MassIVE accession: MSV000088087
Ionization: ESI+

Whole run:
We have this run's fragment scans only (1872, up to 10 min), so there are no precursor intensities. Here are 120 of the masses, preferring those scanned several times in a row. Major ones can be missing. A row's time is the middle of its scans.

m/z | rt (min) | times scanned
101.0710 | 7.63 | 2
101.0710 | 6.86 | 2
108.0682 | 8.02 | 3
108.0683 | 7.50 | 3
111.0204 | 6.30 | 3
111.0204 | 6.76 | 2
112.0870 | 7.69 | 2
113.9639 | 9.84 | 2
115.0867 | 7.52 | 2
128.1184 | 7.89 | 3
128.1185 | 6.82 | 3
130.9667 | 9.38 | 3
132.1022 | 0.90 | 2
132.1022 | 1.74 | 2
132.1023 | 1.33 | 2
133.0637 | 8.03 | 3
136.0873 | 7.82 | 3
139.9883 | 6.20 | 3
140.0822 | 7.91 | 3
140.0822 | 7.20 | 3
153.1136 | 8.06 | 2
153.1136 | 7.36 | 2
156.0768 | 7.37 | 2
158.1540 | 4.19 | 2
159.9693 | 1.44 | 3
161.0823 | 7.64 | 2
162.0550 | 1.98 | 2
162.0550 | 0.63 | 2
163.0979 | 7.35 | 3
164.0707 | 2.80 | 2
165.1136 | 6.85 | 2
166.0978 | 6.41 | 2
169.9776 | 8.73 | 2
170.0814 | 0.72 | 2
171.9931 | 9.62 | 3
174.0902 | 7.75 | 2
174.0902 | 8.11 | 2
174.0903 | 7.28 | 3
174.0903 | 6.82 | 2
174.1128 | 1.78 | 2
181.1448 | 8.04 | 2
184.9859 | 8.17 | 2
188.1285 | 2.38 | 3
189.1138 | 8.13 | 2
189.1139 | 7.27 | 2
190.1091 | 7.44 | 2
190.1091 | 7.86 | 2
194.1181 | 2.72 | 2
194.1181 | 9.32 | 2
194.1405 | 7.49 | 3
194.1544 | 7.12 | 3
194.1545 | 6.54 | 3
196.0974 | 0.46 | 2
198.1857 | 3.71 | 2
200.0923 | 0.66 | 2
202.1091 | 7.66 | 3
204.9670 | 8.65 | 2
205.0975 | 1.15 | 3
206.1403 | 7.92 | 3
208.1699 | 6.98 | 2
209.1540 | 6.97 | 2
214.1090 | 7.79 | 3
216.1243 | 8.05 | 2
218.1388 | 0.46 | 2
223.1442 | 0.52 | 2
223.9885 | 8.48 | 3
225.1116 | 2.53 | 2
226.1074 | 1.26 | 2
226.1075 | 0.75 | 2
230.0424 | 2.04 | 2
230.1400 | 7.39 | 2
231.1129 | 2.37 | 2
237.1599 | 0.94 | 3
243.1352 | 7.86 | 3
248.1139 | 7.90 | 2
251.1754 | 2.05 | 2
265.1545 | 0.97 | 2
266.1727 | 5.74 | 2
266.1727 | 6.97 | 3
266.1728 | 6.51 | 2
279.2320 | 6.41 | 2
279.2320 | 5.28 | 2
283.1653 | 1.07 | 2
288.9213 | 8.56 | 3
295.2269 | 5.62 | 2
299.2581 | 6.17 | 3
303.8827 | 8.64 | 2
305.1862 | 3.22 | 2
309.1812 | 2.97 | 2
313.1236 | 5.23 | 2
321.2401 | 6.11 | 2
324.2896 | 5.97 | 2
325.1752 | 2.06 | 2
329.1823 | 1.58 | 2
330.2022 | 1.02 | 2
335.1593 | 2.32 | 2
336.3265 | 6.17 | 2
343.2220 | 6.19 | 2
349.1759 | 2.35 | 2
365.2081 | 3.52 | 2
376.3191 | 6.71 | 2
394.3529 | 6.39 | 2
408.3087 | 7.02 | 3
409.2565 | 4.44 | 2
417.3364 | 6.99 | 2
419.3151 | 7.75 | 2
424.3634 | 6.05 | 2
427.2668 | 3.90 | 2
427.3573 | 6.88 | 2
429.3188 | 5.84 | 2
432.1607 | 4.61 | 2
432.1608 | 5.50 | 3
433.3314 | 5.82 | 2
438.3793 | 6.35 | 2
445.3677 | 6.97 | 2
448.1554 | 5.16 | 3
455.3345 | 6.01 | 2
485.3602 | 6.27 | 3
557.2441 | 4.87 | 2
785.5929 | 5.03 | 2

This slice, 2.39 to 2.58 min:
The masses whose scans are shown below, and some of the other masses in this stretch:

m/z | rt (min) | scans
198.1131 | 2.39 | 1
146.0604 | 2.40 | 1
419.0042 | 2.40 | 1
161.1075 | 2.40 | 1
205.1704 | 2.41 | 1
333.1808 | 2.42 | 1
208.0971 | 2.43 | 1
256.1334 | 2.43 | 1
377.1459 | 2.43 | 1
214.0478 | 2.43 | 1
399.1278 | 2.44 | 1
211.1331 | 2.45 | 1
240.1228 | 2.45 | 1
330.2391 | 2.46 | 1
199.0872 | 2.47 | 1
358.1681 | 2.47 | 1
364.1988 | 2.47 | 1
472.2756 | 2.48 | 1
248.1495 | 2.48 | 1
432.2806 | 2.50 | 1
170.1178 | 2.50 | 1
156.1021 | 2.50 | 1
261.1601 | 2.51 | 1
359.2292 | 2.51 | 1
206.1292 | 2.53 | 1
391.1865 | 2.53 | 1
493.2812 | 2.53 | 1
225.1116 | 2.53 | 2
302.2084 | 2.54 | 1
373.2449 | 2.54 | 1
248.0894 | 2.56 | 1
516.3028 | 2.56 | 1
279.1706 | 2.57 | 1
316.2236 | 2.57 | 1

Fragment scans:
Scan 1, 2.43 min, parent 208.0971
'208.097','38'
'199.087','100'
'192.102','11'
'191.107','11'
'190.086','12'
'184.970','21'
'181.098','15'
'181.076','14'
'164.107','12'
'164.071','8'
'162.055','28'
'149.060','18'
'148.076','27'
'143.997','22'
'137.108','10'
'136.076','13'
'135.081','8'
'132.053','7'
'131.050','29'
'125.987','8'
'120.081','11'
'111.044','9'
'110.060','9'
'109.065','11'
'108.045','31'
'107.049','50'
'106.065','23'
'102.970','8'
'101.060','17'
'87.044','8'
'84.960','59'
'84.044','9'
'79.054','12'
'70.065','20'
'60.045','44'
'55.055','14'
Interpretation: Ion formula C11H14NO3+; adduct and structure open. Confidence 0.93.
Fragment ions: 208.097 C11H14NO3+ (precursor); 190.086 C11H12NO2+ (loss of H2O); 164.107 C10H14NO+ (loss of CO2); 164.071 C9H10NO2+ (loss of C2H4O); 162.055 C9H8NO2+ (loss of C2H6O); 149.060 C9H9O2+ (loss of C2H5NO); 148.076 C9H10NO+ (loss of C2H4O2); 136.076 C8H10NO+ (loss of C3H4O2); 135.081 C9H11O+ (loss of C2H3NO2); 131.050 C9H7O+ (loss of C2H7NO2); 120.081 C8H10N+ (loss of C3H4O3); 111.044 C6H7O2+ (loss of C5H7NO); 110.060 C6H8NO+ (loss of C5H6O2); 109.065 C7H9O+ (loss of C4H5NO2); 108.045 C6H6NO+; 107.049 C7H7O+; 106.065 C7H8N+; 101.060 C5H9O2+; 87.044 C4H7O2+; 84.044 C4H6NO+; 79.054 C6H7+; 70.065 C4H8N+; 60.045 C2H6NO+; 55.055 C4H7+

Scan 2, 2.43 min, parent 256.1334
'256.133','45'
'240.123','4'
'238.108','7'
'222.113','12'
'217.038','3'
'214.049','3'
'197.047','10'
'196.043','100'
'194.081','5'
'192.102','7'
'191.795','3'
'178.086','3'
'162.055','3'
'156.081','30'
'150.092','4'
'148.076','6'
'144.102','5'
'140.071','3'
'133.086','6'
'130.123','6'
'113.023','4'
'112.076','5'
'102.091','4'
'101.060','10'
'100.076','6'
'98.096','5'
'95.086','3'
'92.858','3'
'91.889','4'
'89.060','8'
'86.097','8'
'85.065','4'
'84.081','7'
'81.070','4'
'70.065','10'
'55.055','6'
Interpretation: Ion formula probably C16H18NO2+. Much of the strong signal is not assigned to this ion.

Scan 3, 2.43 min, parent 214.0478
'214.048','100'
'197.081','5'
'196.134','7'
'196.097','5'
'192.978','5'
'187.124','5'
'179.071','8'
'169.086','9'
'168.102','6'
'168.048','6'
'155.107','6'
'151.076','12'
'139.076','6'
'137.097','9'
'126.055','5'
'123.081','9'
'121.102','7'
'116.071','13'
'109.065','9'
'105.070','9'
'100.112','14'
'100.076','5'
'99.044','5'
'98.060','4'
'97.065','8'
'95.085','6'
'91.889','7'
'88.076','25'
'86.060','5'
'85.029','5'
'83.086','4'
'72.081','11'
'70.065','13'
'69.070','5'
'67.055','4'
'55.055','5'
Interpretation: Ion formula C10H9NNaO3+; adduct and structure open. Another ion of the same compound would help confirm this.

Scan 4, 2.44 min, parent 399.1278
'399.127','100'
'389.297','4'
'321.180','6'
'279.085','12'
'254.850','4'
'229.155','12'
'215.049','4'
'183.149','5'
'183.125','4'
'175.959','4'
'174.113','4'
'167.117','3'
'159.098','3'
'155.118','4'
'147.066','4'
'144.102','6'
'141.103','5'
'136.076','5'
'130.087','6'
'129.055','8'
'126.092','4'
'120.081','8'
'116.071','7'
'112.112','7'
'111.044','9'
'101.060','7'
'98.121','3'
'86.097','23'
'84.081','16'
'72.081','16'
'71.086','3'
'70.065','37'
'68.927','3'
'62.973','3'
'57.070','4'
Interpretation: [M+Na]+ of C17H20N4O6, probably Riboflavin, Cc1cc2nc3c(=O)[nH]c(=O)nc-3n(CC(O)C(O)C(O)CO)c2cc1C. Another ion of the same compound would help confirm this. Confidence 0.79.
Fragment ions: 399.127 C17H20N4NaO6+ (precursor); 183.125 C8H15N4O+; 174.113 C8H16NO3+; 167.117 C9H15N2O+; 155.118 C8H15N2O+; 147.066 C6H11O4+; 144.102 C7H14NO2+; 141.103 C7H13N2O+; 136.076 C8H10NO+; 130.087 C6H12NO2+; 129.055 C6H9O3+; 126.092 C7H12NO+; 120.081 C8H10N+; 116.071 C5H10NO2+; 112.112 C7H14N+; 111.044 C6H7O2+; 101.060 C5H9O2+; 86.097 C5H12N+; 84.081 C5H10N+; 72.081 C4H10N+; 71.086 C5H11+; 70.065 C4H8N+; 57.070 C4H9+

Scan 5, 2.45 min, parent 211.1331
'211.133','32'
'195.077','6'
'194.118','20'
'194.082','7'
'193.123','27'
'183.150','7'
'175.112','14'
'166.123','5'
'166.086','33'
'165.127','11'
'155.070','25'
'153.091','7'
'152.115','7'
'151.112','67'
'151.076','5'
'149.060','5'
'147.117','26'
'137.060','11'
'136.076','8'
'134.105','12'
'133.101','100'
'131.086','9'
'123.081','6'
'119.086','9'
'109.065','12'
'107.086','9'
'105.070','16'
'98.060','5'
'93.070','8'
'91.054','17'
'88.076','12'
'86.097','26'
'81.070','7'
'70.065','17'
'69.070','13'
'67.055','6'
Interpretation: Precursor loses H2O to 193.123, C4H8 to 155.070, C2H4O2 to 151.112, CH2O2 + H2O to 147.117. By mass alone: 166.123 C10H16NO+, 165.127 C11H17O+, 155.070 C8H11O3+, 153.091 C9H13O2+, 151.112 C10H15O+, 151.076 C9H11O2+, 147.117 C11H15+, 137.060 C8H9O2+, 136.076 C8H10NO+, 133.101 C10H13+, 123.081 C8H11O+, 119.086 C9H11+, 109.065 C7H9O+, 107.086 C8H11+, 105.070 C8H9+, 93.070 C7H9+, 91.054 C7H7+, 88.076 C4H10NO+, 86.097 C5H12N+, 81.070 C6H9+, 69.070 C5H9+, 67.055 C5H7+. Commonly read as 91.054 (benzyl or tropylium), 86.097 (leucine or isoleucine immonium), though other structures fit. Formula: undetermined. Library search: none.

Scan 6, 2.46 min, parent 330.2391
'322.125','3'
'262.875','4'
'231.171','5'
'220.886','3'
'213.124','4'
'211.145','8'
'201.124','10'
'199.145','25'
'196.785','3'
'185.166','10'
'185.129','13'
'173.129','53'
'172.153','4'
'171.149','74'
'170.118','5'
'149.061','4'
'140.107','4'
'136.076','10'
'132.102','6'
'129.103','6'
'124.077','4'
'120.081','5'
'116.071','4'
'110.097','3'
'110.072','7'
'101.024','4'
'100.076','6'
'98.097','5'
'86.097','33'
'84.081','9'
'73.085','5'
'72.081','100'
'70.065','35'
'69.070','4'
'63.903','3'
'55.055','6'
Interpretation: C16H32N3O4+; most likely C16H31N3O4 as [M+H]+. No structure assigned. Confidence 0.92.
Fragment ions: 231.171 C11H23N2O3+ (loss of C5H9NO); 211.145 C11H19N2O2+; 201.124 C9H17N2O3+; 199.145 C10H19N2O2+; 185.166 C10H21N2O+; 185.129 C9H17N2O2+; 173.129 C8H17N2O2+; 171.149 C9H19N2O+; 170.118 C9H16NO2+; 149.061 C9H9O2+; 136.076 C8H10NO+; 132.102 C6H14NO2+; 129.103 C6H13N2O+; 120.081 C8H10N+; 116.071 C5H10NO2+; 110.072 C5H8N3+; 100.076 C5H10NO+; 98.097 C6H12N+; 86.097 C5H12N+; 84.081 C5H10N+; 72.081 C4H10N+; 70.065 C4H8N+; 69.070 C5H9+; 55.055 C4H7+
Structure candidates for C16H31N3O4 [M+H]+, most likely first: Val-Val-Leu, CC(C)CC(NC(=O)C(NC(=O)C(N)C(C)C)C(C)C)C(=O)O: 0.29; Val-Val-Ile, CCC(C)C(NC(=O)C(NC(=O)C(N)C(C)C)C(C)C)C(=O)O: 0.18; something else: 0.53

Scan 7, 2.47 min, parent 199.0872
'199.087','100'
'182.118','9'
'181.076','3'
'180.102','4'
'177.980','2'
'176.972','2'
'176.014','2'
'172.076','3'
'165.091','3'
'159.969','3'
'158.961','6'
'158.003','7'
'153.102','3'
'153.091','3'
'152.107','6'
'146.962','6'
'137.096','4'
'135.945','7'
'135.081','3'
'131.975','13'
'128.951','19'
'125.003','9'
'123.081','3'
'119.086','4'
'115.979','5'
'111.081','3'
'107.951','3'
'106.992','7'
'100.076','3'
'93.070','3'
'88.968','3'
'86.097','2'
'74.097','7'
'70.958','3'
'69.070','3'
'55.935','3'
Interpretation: Ion formula probably C12H11N2O+. The call may need more than this one scan.

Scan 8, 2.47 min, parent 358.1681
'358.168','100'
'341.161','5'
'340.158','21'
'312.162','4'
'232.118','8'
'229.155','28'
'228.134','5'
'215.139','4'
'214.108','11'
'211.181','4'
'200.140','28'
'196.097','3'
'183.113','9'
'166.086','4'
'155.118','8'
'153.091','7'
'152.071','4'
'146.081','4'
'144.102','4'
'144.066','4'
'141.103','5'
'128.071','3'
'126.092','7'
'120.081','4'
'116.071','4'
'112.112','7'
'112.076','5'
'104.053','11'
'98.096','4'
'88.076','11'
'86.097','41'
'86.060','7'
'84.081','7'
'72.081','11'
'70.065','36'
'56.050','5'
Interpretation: Precursor loses H2O to 340.158, CH2O2 to 312.162. By mass alone: 155.118 C8H15N2O+, 153.091 C9H13O2+, 152.071 C8H10NO2+, 146.081 C6H12NO3+, 144.102 C7H14NO2+, 144.066 C6H10NO3+, 141.103 C7H13N2O+, 128.071 C6H10NO2+, 126.092 C7H12NO+, 120.081 C8H10N+, 116.071 C5H10NO2+, 112.112 C7H14N+, 112.076 C6H10NO+, 98.096 C6H12N+, 88.076 C4H10NO+, 86.097 C5H12N+, 86.060 C4H8NO+, 84.081 C5H10N+, 72.081 C4H10N+, 70.065 C4H8N+, 56.050 C3H6N+. Commonly read as 86.097 (leucine or isoleucine immonium), 84.081 (lysine or pipecolate immonium), 70.065 (proline immonium), though other structures fit. Formula: undetermined. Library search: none.

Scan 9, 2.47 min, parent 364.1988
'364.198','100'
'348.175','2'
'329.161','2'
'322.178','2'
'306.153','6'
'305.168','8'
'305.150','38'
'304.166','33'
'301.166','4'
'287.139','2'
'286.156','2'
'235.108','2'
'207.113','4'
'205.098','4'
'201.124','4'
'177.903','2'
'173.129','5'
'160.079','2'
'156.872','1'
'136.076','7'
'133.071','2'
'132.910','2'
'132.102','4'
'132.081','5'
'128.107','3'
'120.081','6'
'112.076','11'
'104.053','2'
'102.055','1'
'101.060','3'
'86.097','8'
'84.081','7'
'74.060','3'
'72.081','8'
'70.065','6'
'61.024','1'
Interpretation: By mass alone: 173.129 C8H17N2O2+, 136.076 C8H10NO+, 132.102 C6H14NO2+, 132.081 C9H10N+, 128.107 C7H14NO+, 120.081 C8H10N+, 112.076 C6H10NO+, 101.060 C5H9O2+, 86.097 C5H12N+, 84.081 C5H10N+, 74.060 C3H8NO+, 72.081 C4H10N+, 70.065 C4H8N+. Commonly read as 136.076 (tyrosine immonium), 120.081 (phenylalanine immonium), 86.097 (leucine or isoleucine immonium), though other structures fit. Formula: undetermined. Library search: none.

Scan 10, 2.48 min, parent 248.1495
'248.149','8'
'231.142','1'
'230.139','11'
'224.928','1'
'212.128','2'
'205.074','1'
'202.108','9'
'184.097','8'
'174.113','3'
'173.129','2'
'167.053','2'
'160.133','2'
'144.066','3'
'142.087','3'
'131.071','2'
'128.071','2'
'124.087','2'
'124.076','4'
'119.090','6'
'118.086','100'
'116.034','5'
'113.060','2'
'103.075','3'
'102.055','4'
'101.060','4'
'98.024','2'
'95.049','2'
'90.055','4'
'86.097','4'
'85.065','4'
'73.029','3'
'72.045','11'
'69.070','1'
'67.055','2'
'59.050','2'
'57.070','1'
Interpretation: [M+H]+ of C11H21NO5, probably CCOC(=O)CCNC(=O)C(O)C(C)(C)CO. Confidence 0.74.
Fragment ions: 248.149 C11H22NO5+ (precursor); 230.139 C11H20NO4+ (loss of H2O); 202.108 C9H16NO4+ (loss of C2H6O); 184.097 C9H14NO3+; 124.076 C7H10NO+; 118.086 C5H12NO2+ (*NCCC(=O)OCC); 116.034 C4H6NO3+; 102.055 C4H8NO2+; 101.060 C5H9O2+; 86.097 C5H12N+; 85.065 C5H9O+; 72.045 C3H6NO+
Structure candidates for C11H21NO5 [M+H]+, most likely first: CCOC(=O)CCNC(=O)C(O)C(C)(C)CO: 0.74; something else: 0.26

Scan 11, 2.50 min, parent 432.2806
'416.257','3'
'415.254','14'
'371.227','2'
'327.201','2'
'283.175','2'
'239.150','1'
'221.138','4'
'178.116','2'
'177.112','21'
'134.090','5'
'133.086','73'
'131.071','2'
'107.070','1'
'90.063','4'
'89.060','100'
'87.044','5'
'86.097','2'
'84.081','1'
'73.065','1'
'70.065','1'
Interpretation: [M+NH4]+ of C18H38O10, probably Nonaethylene glycol, OCCOCCOCCOCCOCCOCCOCCOCCOCCO. Confidence 0.88. Class: Organooxygen compounds.
Fragment ions: 415.254 C18H39O10+ (loss of NH3); 177.112 C8H17O4+ (*CCOCCOCCOCCO); 133.086 C6H13O3+ (*CCOCCOCCO); 89.060 C4H9O2+ (*CCOCCO); 87.044 C4H7O2+
Structure candidates for C18H38O10 [M+NH4]+, most likely first: Nonaethylene glycol, OCCOCCOCCOCCOCCOCCOCCOCCOCCO: 0.88; something else: 0.12

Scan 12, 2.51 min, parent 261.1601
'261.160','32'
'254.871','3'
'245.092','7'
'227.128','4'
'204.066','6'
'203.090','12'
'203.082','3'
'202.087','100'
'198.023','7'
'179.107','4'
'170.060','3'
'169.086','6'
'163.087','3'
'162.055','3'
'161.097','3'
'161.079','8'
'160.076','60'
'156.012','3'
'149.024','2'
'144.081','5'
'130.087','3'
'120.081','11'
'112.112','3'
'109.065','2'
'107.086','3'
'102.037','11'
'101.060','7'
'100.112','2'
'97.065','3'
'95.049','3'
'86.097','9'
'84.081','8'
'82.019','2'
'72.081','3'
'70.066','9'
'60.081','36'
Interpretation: [M]+ of C15H21N2O2; best candidate, uncertain: COC(=O)C(Cc1c[nH]c2ccccc12)[N+](C)(C)C. Confidence 0.69. Class: Carboxylic acids and derivatives.
Fragment ions: 261.160 C15H21N2O2+ (precursor); 202.087 C12H12NO2+ (loss of C3H9N); 179.107 C11H15O2+ (loss of C4H6N2); 160.076 C10H10NO+; 144.081 C10H10N+; 120.081 C8H10N+; 101.060 C5H9O2+; 86.097 C5H12N+; 84.081 C5H10N+; 70.066 C4H8N+; 60.081 C3H10N+
Structure candidates for C15H21N2O2 [M]+, most likely first: COC(=O)C(Cc1c[nH]c2ccccc12)[N+](C)(C)C: 0.69; something else: 0.31

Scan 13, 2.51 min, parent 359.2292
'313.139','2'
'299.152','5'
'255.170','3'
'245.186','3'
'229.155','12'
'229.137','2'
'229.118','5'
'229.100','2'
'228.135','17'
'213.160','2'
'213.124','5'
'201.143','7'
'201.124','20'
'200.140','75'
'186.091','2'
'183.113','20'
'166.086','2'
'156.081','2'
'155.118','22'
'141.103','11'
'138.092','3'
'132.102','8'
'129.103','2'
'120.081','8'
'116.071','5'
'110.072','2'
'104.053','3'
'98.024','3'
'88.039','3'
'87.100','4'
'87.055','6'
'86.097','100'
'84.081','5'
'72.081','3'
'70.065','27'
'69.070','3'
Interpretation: [M+H]+ of C16H30N4O5; a weak lead is Asn-Leu-Ile, CCC(C)C(NC(=O)C(CC(C)C)NC(=O)C(N)CC(N)=O)C(=O)O or something close to it. Confidence 0.52.
Fragment ions: 229.155 C11H21N2O3+; 229.118 C10H17N2O4+; 228.135 C10H18N3O3+; 213.124 C10H17N2O3+; 201.124 C9H17N2O3+; 200.140 C9H18N3O2+; 183.113 C9H15N2O2+; 155.118 C8H15N2O+; 141.103 C7H13N2O+; 132.102 C6H14NO2+; 120.081 C8H10N+; 116.071 C5H10NO2+; 87.055 C3H7N2O+; 86.097 C5H12N+; 84.081 C5H10N+; 70.065 C4H8N+

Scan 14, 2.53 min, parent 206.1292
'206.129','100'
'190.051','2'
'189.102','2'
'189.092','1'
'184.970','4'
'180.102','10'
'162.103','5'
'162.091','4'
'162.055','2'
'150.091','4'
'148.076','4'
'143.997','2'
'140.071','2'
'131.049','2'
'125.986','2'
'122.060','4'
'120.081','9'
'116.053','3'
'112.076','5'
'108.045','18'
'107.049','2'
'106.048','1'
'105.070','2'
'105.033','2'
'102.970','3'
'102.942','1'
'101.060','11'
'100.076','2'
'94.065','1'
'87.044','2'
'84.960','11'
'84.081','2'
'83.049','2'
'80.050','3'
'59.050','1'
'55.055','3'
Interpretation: Precursor loses NH3 to 189.102. By mass alone: 162.103 C9H12N3+, 150.091 C9H12NO+, 122.060 C7H8NO+, 120.081 C8H10N+, 112.076 C6H10NO+, 108.045 C6H6NO+, 107.049 C7H7O+, 105.070 C8H9+, 105.033 C7H5O+, 100.076 C5H10NO+, 94.065 C6H8N+, 84.081 C5H10N+, 83.049 C5H7O+, 80.050 C5H6N+, 59.050 C3H7O+, 55.055 C4H7+. Commonly read as 120.081 (phenylalanine immonium), though other structures fit. Formula: undetermined. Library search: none.

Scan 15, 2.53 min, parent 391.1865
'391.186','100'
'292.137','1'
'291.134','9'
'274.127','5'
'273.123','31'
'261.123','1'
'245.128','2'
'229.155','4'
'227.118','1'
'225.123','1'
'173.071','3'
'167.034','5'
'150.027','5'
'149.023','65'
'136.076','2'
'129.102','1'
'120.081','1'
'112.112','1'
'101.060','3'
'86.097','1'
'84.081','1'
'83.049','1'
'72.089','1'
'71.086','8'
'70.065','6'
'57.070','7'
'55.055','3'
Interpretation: Ranked ion formulas (unconfirmed): C20H27N2O6+ 0.63. Assuming C20H27N2O6+: peaks explained: 291.134 C15H19N2O4+, 273.123 C15H17N2O3+, 229.155 C11H21N2O3+, 173.071 C10H9N2O+, 167.034 C8H7O4+, 149.023 C8H5O3+, 101.060 C5H9O2+, 71.086 C5H11+, 70.065 C4H8N+, 57.070 C4H9+, 55.055 C4H7+. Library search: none.

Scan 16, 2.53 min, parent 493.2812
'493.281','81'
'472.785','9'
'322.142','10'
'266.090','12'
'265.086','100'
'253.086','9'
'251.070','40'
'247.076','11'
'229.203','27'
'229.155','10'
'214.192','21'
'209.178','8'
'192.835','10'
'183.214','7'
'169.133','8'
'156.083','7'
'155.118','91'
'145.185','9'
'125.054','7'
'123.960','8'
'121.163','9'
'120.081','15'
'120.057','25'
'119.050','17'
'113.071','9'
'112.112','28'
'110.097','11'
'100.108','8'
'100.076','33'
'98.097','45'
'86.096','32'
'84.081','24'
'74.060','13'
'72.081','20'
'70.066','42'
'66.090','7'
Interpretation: C28H37N4O4+; most likely C28H36N4O4 as [M+H]+. No structure assigned. Confidence 0.73.
Fragment ions: 493.281 C28H37N4O4+ (precursor); 265.086 C17H13O3+; 253.086 C16H13O3+; 251.070 C16H11O3+; 247.076 C17H11O2+; 229.203 C11H25N4O+; 229.155 C11H21N2O3+; 214.192 C11H24N3O+; 169.133 C9H17N2O+; 155.118 C8H15N2O+; 120.081 C8H10N+; 120.057 C8H8O+•; 119.050 C8H7O+; 113.071 C5H9N2O+; 112.112 C7H14N+; 110.097 C7H12N+; 100.076 C5H10NO+; 98.097 C6H12N+; 86.096 C5H12N+; 84.081 C5H10N+; 74.060 C3H8NO+; 72.081 C4H10N+; 70.066 C4H8N+
Structure candidates for C28H36N4O4 [M+H]+, most likely first: O=C1C2c3cc(ccc3OC2c2ccc(O)cc2)C2CC(O)=NCCCN1CCCCNCCCN2: 0.24; O=C1CC2NCCCNCCCCN(CCCN1)C(=O)C=Cc1ccc(O)c(c1)Oc1ccc2cc1: 0.20; O=C1CC2NCCCNCCCCN(CCCN1)C(=O)C1c3c(cccc32)OC1c1ccc(O)cc1: 0.06; O=C1CC2NCCCCNCCCN(CCCN1)C(=O)C1c3cc2ccc3OC1c1ccc(O)cc1: 0.03; something else: 0.47

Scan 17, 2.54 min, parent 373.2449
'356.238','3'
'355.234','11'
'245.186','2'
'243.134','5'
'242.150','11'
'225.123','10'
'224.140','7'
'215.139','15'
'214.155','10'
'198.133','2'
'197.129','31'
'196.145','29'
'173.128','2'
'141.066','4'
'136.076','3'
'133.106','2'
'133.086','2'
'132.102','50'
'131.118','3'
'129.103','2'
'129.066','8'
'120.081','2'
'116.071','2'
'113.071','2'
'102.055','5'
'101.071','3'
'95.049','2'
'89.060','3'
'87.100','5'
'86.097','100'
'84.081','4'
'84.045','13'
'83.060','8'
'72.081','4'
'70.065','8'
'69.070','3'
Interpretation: [M+H]+ of C17H32N4O5; a weak lead is Gln-Leu-Ile, CCC(C)C(NC(=O)C(CC(C)C)NC(=O)C(N)CCC(N)=O)C(=O)O or something close to it. Confidence 0.51.
Fragment ions: 355.234 C17H31N4O4+ (loss of H2O); 243.134 C11H19N2O4+; 242.150 C11H20N3O3+; 225.123 C11H17N2O3+; 224.140 C11H18N3O2+; 215.139 C10H19N2O3+; 214.155 C10H20N3O2+; 197.129 C10H17N2O2+; 196.145 C10H18N3O+; 141.066 C6H9N2O2+; 132.102 C6H14NO2+; 129.066 C5H9N2O2+; 102.055 C4H8NO2+; 86.097 C5H12N+; 84.045 C4H6NO+; 83.060 C4H7N2+; 70.065 C4H8N+

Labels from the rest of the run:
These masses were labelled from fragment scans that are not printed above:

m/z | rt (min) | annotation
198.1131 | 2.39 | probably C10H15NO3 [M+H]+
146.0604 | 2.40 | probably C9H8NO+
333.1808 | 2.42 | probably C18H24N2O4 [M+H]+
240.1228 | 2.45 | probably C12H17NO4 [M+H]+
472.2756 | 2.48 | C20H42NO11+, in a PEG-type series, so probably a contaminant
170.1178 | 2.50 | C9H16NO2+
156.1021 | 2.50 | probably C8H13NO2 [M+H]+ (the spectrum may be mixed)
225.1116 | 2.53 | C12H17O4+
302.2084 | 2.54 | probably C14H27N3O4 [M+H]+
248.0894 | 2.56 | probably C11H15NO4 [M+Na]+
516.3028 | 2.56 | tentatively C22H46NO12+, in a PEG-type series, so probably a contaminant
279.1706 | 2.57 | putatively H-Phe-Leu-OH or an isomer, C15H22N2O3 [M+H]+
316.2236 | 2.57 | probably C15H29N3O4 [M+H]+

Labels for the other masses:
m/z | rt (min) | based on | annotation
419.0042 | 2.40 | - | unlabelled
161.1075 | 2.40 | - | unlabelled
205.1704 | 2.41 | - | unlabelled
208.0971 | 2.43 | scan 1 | C11H14NO3+
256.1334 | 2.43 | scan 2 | tentatively C16H18NO2+ (the spectrum may be mixed)
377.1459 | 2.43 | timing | probably [M+H]+ of the molecule that gives 399.1278 (likely Riboflavin)
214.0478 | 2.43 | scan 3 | probably C10H9NNaO3+
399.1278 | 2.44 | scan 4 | likely Riboflavin, C17H20N4O6 [M+Na]+
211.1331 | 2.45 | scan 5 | unlabelled
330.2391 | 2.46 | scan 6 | probably C16H31N3O4 [M+H]+
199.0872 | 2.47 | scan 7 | tentatively C12H11N2O+
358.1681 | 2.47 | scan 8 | unlabelled
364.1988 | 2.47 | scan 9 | unlabelled
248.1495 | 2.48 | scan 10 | likely CCOC(=O)CCNC(=O)C(O)C(C)(C)CO, C11H21NO5 [M+H]+
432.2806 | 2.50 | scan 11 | likely Nonaethylene glycol, C18H38O10 [M+NH4]+, usually a lab contaminant
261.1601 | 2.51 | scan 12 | tentatively COC(=O)C(Cc1c[nH]c2ccccc12)[N+](C)(C)C, C15H21N2O2 [M]+
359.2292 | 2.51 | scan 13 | tentatively Asn-Leu-Ile or an isomer, C16H30N4O5 [M+H]+
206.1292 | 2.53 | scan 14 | unlabelled
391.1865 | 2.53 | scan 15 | unlabelled
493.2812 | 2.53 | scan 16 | probably C28H36N4O4 [M+H]+
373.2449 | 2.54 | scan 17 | tentatively Gln-Leu-Ile or an isomer, C17H32N4O5 [M+H]+

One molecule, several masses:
- At 2.44 min, 2 masses probably come from one molecule, likely Riboflavin (C17H20N4O6): 399.1278 [M+Na]+ and 377.1459 [M+H]+.